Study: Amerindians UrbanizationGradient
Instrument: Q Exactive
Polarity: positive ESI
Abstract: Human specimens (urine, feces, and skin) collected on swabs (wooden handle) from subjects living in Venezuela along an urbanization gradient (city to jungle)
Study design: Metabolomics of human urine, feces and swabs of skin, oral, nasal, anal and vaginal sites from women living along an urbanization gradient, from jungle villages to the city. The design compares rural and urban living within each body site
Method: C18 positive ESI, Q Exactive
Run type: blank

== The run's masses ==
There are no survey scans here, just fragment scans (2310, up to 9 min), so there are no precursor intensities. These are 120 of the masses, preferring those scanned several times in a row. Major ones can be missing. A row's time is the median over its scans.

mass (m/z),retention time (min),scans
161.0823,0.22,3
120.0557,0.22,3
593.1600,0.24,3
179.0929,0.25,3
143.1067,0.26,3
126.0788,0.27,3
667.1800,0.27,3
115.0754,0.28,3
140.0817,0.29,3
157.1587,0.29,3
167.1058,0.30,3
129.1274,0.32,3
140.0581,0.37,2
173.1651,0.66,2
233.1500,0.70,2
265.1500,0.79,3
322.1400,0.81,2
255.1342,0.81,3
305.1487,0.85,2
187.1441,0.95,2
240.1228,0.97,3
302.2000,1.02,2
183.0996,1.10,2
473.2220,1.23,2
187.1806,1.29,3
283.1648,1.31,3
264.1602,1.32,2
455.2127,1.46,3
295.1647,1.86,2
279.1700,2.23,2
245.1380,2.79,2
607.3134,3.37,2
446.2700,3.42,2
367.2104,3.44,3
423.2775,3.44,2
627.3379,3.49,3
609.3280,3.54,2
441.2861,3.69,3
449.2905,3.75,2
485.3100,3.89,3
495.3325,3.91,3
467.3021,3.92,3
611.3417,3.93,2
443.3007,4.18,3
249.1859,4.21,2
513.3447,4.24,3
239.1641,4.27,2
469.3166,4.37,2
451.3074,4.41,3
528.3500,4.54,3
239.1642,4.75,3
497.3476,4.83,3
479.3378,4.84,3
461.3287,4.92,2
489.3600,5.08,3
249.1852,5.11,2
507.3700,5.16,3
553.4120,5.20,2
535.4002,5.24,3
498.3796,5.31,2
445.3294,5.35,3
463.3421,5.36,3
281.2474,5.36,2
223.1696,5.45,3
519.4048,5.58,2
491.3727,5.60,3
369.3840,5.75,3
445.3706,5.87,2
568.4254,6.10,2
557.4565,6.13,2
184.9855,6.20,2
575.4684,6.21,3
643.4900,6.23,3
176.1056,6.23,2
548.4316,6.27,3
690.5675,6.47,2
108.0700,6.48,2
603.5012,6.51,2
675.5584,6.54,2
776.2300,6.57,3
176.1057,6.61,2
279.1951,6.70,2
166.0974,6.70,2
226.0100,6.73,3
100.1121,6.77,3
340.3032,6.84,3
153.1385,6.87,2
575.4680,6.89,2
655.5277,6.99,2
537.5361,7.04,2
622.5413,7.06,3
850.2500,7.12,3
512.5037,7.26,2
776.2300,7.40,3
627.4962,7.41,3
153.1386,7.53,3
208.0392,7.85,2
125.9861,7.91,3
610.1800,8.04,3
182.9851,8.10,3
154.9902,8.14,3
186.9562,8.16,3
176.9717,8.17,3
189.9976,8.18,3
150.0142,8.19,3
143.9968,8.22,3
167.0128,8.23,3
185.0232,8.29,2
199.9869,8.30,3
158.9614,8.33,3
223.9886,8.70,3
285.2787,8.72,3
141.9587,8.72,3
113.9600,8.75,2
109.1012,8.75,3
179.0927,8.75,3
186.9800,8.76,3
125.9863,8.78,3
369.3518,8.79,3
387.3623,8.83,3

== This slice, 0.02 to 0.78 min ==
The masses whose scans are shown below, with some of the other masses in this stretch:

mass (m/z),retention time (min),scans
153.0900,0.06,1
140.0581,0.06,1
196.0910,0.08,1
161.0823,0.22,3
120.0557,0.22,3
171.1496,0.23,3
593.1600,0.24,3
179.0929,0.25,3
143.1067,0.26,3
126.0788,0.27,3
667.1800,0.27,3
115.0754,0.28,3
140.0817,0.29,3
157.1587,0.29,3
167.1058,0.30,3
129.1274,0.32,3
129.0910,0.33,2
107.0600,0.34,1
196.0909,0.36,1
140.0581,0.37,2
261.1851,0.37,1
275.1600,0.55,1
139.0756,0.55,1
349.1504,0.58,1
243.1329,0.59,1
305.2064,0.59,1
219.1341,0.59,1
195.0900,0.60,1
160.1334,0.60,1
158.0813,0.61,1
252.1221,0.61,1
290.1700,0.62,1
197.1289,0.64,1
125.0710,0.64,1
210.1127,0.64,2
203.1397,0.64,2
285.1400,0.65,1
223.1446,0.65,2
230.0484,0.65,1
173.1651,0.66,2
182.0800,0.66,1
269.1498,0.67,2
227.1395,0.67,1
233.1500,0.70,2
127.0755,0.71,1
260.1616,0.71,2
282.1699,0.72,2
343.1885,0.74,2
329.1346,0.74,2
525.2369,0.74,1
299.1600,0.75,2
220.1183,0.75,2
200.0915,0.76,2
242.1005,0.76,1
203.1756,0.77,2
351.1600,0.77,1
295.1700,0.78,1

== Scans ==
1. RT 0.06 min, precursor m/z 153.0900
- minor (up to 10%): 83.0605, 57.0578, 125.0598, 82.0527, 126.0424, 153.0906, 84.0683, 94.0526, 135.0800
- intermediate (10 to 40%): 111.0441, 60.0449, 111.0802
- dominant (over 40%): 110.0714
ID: C9H13O2+; most likely C9H12O2 as [M+H]+. No structure assigned.

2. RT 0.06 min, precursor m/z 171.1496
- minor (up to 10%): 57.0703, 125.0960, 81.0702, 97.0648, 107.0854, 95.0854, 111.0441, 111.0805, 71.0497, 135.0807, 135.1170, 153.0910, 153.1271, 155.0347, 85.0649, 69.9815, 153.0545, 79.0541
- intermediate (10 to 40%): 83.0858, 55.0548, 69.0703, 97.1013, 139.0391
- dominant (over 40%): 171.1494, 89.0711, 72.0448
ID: C9H19N2O+; most likely C9H18N2O as [M+H]+. No structure assigned.
Chance of each structure for C9H18N2O [M+H]+: 0.31 3-Cyclohexyl-1,1-dimethylurea, CN(C)C(=O)NC1CCCCC1 | 0.69 something else
Peaks: 171.1494 precursor | 125.0960 C8H13O+ | 111.0805 C7H11O+ | 107.0854 C8H11+ | 97.1013 C7H13+ | 97.0648 C6H9O+ | 95.0854 C7H11+ | 89.0711 C3H9N2O+ | 85.0649 C5H9O+ | 83.0858 C6H11+ | 81.0702 C6H9+ | 72.0448 C3H6NO+ | 71.0497 C4H7O+ | 69.0703 C5H9+ | 57.0703 C4H9+ | 55.0548 C4H7+

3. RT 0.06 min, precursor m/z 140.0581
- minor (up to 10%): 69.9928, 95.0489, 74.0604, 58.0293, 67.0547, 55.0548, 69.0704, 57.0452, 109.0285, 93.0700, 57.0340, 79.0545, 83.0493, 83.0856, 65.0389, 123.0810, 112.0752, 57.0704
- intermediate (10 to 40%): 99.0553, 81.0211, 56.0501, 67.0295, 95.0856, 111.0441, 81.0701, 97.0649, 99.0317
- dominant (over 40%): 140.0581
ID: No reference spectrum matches. No confident formula. By mass alone: 99.0553 C4H7N2O+, 79.0545 C6H7+, 74.0604 C3H8NO+, 67.0547 C5H7+, 67.0295 C3H3N2+, 65.0389 C5H5+, 57.0452 C2H5N2+.

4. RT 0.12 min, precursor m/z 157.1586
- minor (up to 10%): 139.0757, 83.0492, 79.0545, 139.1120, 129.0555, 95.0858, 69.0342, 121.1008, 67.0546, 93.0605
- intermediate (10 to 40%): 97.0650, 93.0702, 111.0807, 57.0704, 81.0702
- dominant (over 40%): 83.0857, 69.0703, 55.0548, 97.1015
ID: C10H21O+; most likely C10H20O as [M+H]+. No structure assigned.
Peaks: 97.1015 C7H13+ | 95.0858 C7H11+ | 83.0857 C6H11+ | 81.0702 C6H9+ | 69.0703 C5H9+ | 67.0546 C5H7+ | 57.0704 C4H9+ | 55.0548 C4H7+

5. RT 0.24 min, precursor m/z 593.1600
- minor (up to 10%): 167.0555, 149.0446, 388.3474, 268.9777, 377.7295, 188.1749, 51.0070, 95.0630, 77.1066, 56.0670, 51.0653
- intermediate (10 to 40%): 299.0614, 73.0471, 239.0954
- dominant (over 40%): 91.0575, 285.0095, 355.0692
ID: Reads as siloxane background ion.

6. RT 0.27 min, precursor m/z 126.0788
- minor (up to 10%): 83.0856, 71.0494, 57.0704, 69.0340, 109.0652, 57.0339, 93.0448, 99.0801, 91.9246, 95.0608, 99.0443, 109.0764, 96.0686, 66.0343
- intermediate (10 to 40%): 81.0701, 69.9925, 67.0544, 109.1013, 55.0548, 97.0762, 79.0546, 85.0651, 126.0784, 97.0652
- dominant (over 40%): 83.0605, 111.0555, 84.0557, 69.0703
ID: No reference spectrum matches. No confident formula. By mass alone: 111.0555 C5H7N2O+, 97.0762 C5H9N2+, 97.0652 C6H9O+, 83.0605 C4H7N2+, 81.0701 C6H9+, 79.0546 C6H7+, 69.0703 C5H9+, 67.0544 C5H7+, 55.0548 C4H7+.

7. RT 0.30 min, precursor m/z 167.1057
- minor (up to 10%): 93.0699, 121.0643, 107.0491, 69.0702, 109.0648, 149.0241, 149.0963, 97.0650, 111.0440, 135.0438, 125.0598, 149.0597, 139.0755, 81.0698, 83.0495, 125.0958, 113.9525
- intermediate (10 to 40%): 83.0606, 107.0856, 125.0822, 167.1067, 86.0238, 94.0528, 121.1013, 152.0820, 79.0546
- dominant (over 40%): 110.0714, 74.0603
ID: Ion formula C10H15O2+; adduct and structure open.

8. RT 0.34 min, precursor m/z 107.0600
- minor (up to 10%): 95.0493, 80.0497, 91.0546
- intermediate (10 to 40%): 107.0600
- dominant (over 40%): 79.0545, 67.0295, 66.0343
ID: Ion formula C6H7N2+; adduct and structure open.
Peaks: 107.0600 precursor | 80.0497 C5H6N+ | 67.0295 C3H3N2+ | 66.0343 C4H4N+

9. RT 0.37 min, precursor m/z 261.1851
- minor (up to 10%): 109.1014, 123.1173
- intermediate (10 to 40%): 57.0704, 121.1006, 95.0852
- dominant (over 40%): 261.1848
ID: C17H25O2+; most likely C17H24O2 as [M+H]+. No structure assigned.
Peaks: 261.1848 precursor | 123.1173 C9H15+ | 109.1014 C8H13+ | 95.0852 C7H11+ | 57.0704 C4H9+

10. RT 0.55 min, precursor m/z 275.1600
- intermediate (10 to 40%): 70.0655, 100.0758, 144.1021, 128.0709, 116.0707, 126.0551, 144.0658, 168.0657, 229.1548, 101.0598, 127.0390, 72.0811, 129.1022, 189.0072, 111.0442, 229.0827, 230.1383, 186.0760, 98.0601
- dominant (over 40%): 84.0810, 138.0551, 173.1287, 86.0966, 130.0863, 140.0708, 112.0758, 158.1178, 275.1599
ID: C12H23N2O5+; most likely C12H22N2O5 as [M+H]+. No structure assigned.
Peaks: 275.1599 precursor | 230.1383 C11H20NO4+ | 229.1548 C11H21N2O3+ | 186.0760 C8H12NO4+ | 173.1287 C8H17N2O2+ | 158.1178 C8H16NO2+ | 144.1021 C7H14NO2+ | 144.0658 C6H10NO3+ | 140.0708 C7H10NO2+ | 138.0551 C7H8NO2+ | 130.0863 C6H12NO2+ | 129.1022 C6H13N2O+ | 128.0709 C6H10NO2+ | 127.0390 C6H7O3+ | 126.0551 C6H8NO2+ | 116.0707 C5H10NO2+ | 112.0758 C6H10NO+ | 111.0442 C6H7O2+ | 101.0598 C5H9O2+ | 100.0758 C5H10NO+ | 98.0601 C5H8NO+ | 86.0966 C5H12N+ | 84.0810 C5H10N+ | 72.0811 C4H10N+ | 70.0655 C4H8N+

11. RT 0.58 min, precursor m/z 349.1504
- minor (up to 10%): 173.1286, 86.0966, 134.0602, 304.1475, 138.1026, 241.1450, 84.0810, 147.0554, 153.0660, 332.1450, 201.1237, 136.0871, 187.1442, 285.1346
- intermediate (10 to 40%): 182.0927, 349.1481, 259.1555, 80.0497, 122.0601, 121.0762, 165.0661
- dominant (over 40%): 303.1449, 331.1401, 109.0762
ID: Ion formula probably C16H21N4O5+.
Peaks: 349.1481 precursor | 331.1401 C16H19N4O4+ | 303.1449 C15H19N4O3+ | 259.1555 C14H19N4O+ | 201.1237 C9H17N2O3+ | 182.0927 C8H12N3O2+ | 173.1286 C8H17N2O2+ | 165.0661 C8H9N2O2+ | 153.0660 C7H9N2O2+ | 147.0554 C8H7N2O+ | 138.1026 C7H12N3+ | 136.0871 C7H10N3+ | 134.0602 C8H8NO+ | 122.0601 C7H8NO+ | 121.0762 C7H9N2+ | 109.0762 C6H9N2+ | 86.0966 C5H12N+ | 84.0810 C5H10N+ | 80.0497 C5H6N+

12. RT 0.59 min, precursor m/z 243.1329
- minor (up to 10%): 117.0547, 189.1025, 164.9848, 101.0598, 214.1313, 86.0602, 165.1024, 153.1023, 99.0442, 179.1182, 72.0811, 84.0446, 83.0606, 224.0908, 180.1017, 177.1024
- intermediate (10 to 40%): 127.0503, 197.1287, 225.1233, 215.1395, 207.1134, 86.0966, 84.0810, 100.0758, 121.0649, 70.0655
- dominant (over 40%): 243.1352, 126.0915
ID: Ion formula probably C11H19N2O4+.
Peaks: 243.1352 precursor | 225.1233 C11H17N2O3+ | 215.1395 C10H19N2O3+ | 207.1134 C11H15N2O2+ | 197.1287 C10H17N2O2+ | 189.1025 C11H13N2O+ | 180.1017 C10H14NO2+ | 179.1182 C10H15N2O+ | 177.1024 C10H13N2O+ | 165.1024 C9H13N2O+ | 153.1023 C8H13N2O+ | 127.0503 C5H7N2O2+ | 126.0915 C7H12NO+ | 121.0649 C8H9O+ | 117.0547 C5H9O3+ | 101.0598 C5H9O2+ | 100.0758 C5H10NO+ | 99.0442 C5H7O2+ | 86.0966 C5H12N+ | 86.0602 C4H8NO+ | 84.0810 C5H10N+ | 84.0446 C4H6NO+ | 83.0606 C4H7N2+ | 72.0811 C4H10N+ | 70.0655 C4H8N+

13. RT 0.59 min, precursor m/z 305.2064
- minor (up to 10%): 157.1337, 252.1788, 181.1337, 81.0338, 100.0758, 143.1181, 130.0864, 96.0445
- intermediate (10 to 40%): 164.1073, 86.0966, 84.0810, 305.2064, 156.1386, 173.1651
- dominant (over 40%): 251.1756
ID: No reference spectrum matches. Tentative formulas, best first: C14H29N2O5+, score 0.86. Top candidate: [M+H]+ of C14H28N2O5. Under C14H29N2O5+: fragment formulas: 251.1756 C14H23N2O2+, 173.1651 C9H21N2O+, 164.1073 C10H14NO+, 157.1337 C8H17N2O+, 156.1386 C9H18NO+, 100.0758 C5H10NO+, 86.0966 C5H12N+, 84.0810 C5H10N+, 81.0338 C5H5O+. Mass differences fit 3 H2O to 251.1756, C5H8O4 to 173.1651.

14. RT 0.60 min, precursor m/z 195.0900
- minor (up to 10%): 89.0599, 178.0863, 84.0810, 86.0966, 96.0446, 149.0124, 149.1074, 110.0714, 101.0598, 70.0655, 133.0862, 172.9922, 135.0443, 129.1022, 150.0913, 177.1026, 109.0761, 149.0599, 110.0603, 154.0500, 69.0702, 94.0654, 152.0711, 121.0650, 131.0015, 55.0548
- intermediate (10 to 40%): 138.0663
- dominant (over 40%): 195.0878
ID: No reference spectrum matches. No confident formula. By mass alone: 89.0599 C4H9O2+, 86.0966 C5H12N+, 84.0810 C5H10N+, 70.0655 C4H8N+. Commonly read as 89.0599 (polyethylene glycol unit), though other structures fit.

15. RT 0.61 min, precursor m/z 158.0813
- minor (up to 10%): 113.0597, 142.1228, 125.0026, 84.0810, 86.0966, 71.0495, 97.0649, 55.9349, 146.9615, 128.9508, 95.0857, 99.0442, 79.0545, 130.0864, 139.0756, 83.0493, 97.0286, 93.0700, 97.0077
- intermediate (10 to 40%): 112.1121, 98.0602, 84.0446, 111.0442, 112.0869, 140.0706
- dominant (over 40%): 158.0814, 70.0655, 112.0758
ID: Likely N-acetylproline, CC(=O)N1CCCC1C(=O)O (C7H11NO3, [M+H]+).
Chance of each structure for C7H11NO3 [M+H]+: 0.76 N-acetylproline, CC(=O)N1CCCC1C(=O)O | 0.24 something else
Peaks: 158.0814 precursor | 140.0706 C7H10NO2+ | 130.0864 C6H12NO2+ | 113.0597 C6H9O2+ | 112.0758 C6H10NO+ | 111.0442 C6H7O2+ | 99.0442 C5H7O2+ | 98.0602 C5H8NO+ | 97.0649 C6H9O+ | 97.0286 C5H5O2+ | 86.0966 C5H12N+ | 84.0810 C5H10N+ | 84.0446 C4H6NO+ | 83.0493 C5H7O+ | 79.0545 C6H7+ | 71.0495 C4H7O+ | 70.0655 C4H8N+ pyrrolinium (proline/pyrrolidine immonium)

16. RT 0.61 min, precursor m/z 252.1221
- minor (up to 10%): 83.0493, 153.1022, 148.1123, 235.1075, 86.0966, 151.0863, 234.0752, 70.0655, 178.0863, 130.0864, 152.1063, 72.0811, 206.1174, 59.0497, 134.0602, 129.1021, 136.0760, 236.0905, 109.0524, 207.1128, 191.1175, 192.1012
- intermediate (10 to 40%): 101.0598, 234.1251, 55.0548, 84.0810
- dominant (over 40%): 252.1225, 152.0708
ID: Ion formula C13H18NO4+; adduct and structure open.
Peaks: 252.1225 precursor | 206.1174 C12H16NO2+ | 178.0863 C10H12NO2+ | 152.1063 C9H14NO+ | 152.0708 C8H10NO2+ | 148.1123 C10H14N+ | 134.0602 C8H8NO+ | 130.0864 C6H12NO2+ | 101.0598 C5H9O2+ | 86.0966 C5H12N+ | 84.0810 C5H10N+ | 83.0493 C5H7O+ | 72.0811 C4H10N+ | 70.0655 C4H8N+ | 59.0497 C3H7O+ | 55.0548 C4H7+

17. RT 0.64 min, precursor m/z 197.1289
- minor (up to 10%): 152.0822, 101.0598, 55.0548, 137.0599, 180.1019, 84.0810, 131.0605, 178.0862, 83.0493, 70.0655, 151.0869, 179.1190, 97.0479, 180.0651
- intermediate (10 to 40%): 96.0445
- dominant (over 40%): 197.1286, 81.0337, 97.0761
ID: Ion formula probably C10H17N2O2+.
Peaks: 197.1286 precursor | 180.1019 C10H14NO2+ | 137.0599 C8H9O2+ | 131.0605 C8H7N2+ | 101.0598 C5H9O2+ | 97.0761 C5H9N2+ | 96.0445 C5H6NO+ | 84.0810 C5H10N+ | 81.0337 C5H5O+ | 55.0548 C4H7+

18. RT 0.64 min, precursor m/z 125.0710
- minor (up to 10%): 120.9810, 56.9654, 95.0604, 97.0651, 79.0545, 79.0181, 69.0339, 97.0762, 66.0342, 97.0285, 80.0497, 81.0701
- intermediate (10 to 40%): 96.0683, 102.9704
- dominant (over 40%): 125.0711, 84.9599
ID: Ion formula probably C6H9N2O+. May be an in-source fragment.

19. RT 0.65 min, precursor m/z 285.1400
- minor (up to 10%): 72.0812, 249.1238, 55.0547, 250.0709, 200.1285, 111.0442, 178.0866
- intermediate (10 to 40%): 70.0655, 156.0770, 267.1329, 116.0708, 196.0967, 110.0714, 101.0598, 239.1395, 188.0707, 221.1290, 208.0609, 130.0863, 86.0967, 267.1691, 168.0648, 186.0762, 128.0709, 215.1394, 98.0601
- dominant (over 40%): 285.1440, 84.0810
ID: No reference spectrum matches. No confident formula. By mass alone: 116.0708 C5H10NO2+, 86.0967 C5H12N+, 84.0810 C5H10N+, 72.0812 C4H10N+, 70.0655 C4H8N+, 55.0547 C4H7+. Commonly read as 86.0967 (leucine or isoleucine immonium), 84.0810 (lysine or pipecolate immonium), 70.0655 (proline immonium), though other structures fit.

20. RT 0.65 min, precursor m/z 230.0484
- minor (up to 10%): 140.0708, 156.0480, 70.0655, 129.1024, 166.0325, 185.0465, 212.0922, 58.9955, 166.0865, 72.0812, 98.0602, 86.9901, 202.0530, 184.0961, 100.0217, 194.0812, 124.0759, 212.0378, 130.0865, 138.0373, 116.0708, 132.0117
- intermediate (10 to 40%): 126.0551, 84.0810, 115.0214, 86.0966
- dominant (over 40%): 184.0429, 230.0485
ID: Ion formula C9H12NO4S+; adduct and structure open. Class: Carboxylic acids and derivatives.
Peaks: 230.0485 precursor | 202.0530 C8H12NO3S+ | 184.0429 C8H10NO2S+ | 166.0865 C9H12NO2+ | 166.0325 C8H8NOS+ | 156.0480 C7H10NOS+ | 140.0708 C7H10NO2+ | 126.0551 C6H8NO2+ | 115.0214 C5H7OS+ | 98.0602 C5H8NO+ | 86.9901 C3H3OS+ | 84.0810 C5H10N+ | 70.0655 C4H8N+ | 58.9955 C2H3S+

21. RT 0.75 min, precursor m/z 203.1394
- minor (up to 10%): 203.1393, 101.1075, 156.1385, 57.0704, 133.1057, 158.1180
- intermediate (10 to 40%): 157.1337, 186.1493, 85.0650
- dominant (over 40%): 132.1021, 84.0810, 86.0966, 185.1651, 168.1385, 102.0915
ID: C9H19N2O3+; most likely C9H18N2O3 as [M+H]+. No structure assigned. Class: Carboxylic acids and derivatives.
Peaks: 203.1393 precursor | 157.1337 C8H17N2O+ | 132.1021 C6H14NO2+ | 102.0915 C5H12NO+ | 101.1075 C5H13N2+ | 86.0966 C5H12N+ | 85.0650 C5H9O+ | 84.0810 C5H10N+ | 57.0704 C4H9+

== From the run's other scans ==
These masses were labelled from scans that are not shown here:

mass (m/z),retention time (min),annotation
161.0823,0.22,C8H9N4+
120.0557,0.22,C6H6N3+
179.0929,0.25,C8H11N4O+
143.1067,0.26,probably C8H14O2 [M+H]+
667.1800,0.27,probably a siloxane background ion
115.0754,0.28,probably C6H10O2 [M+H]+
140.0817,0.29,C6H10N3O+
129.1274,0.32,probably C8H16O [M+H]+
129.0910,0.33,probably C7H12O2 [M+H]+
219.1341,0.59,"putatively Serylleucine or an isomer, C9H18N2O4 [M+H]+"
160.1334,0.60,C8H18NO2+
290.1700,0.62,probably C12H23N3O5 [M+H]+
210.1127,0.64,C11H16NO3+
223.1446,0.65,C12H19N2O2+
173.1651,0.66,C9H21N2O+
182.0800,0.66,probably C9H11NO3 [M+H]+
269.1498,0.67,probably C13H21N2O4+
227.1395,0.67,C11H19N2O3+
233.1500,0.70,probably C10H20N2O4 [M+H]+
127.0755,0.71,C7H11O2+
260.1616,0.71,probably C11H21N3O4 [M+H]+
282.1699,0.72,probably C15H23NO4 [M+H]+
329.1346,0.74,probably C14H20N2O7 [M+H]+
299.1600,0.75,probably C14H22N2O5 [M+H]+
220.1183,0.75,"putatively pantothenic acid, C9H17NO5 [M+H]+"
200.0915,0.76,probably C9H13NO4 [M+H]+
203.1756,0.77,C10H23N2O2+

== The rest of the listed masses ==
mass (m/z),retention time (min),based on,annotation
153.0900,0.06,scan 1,probably C9H12O2 [M+H]+
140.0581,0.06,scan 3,not assigned
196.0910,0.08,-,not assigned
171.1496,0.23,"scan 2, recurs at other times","probably C9H18N2O [M+H]+ (perhaps background, or a peak's tail)"
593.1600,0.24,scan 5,probably a siloxane background ion
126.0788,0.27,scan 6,not assigned
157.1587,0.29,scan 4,probably C10H20O [M+H]+
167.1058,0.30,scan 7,probably C10H15O2+
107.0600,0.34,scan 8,C6H7N2+
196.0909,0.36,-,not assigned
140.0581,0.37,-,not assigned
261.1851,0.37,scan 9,probably C17H24O2 [M+H]+
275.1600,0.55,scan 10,probably C12H22N2O5 [M+H]+
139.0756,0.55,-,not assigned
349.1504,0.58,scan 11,tentatively C16H21N4O5+
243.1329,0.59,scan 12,tentatively C11H19N2O4+
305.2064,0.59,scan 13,not assigned
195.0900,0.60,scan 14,not assigned
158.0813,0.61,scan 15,"likely N-acetylproline, C7H11NO3 [M+H]+"
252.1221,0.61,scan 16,C13H18NO4+
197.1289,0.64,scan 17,tentatively C10H17N2O2+
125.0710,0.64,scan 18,tentatively C6H9N2O+
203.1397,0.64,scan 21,probably C9H18N2O3 [M+H]+
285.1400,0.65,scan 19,not assigned
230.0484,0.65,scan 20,C9H12NO4S+
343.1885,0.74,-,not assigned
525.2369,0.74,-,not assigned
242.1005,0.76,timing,probably [M+Na]+ of the molecule that gives 220.1183 (putatively pantothenic acid)
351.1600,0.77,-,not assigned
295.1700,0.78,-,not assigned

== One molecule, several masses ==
- At 0.75 min, 2 masses probably come from one molecule, putatively pantothenic acid (C9H17NO5): 220.1183 [M+H]+ and 242.1005 [M+Na]+.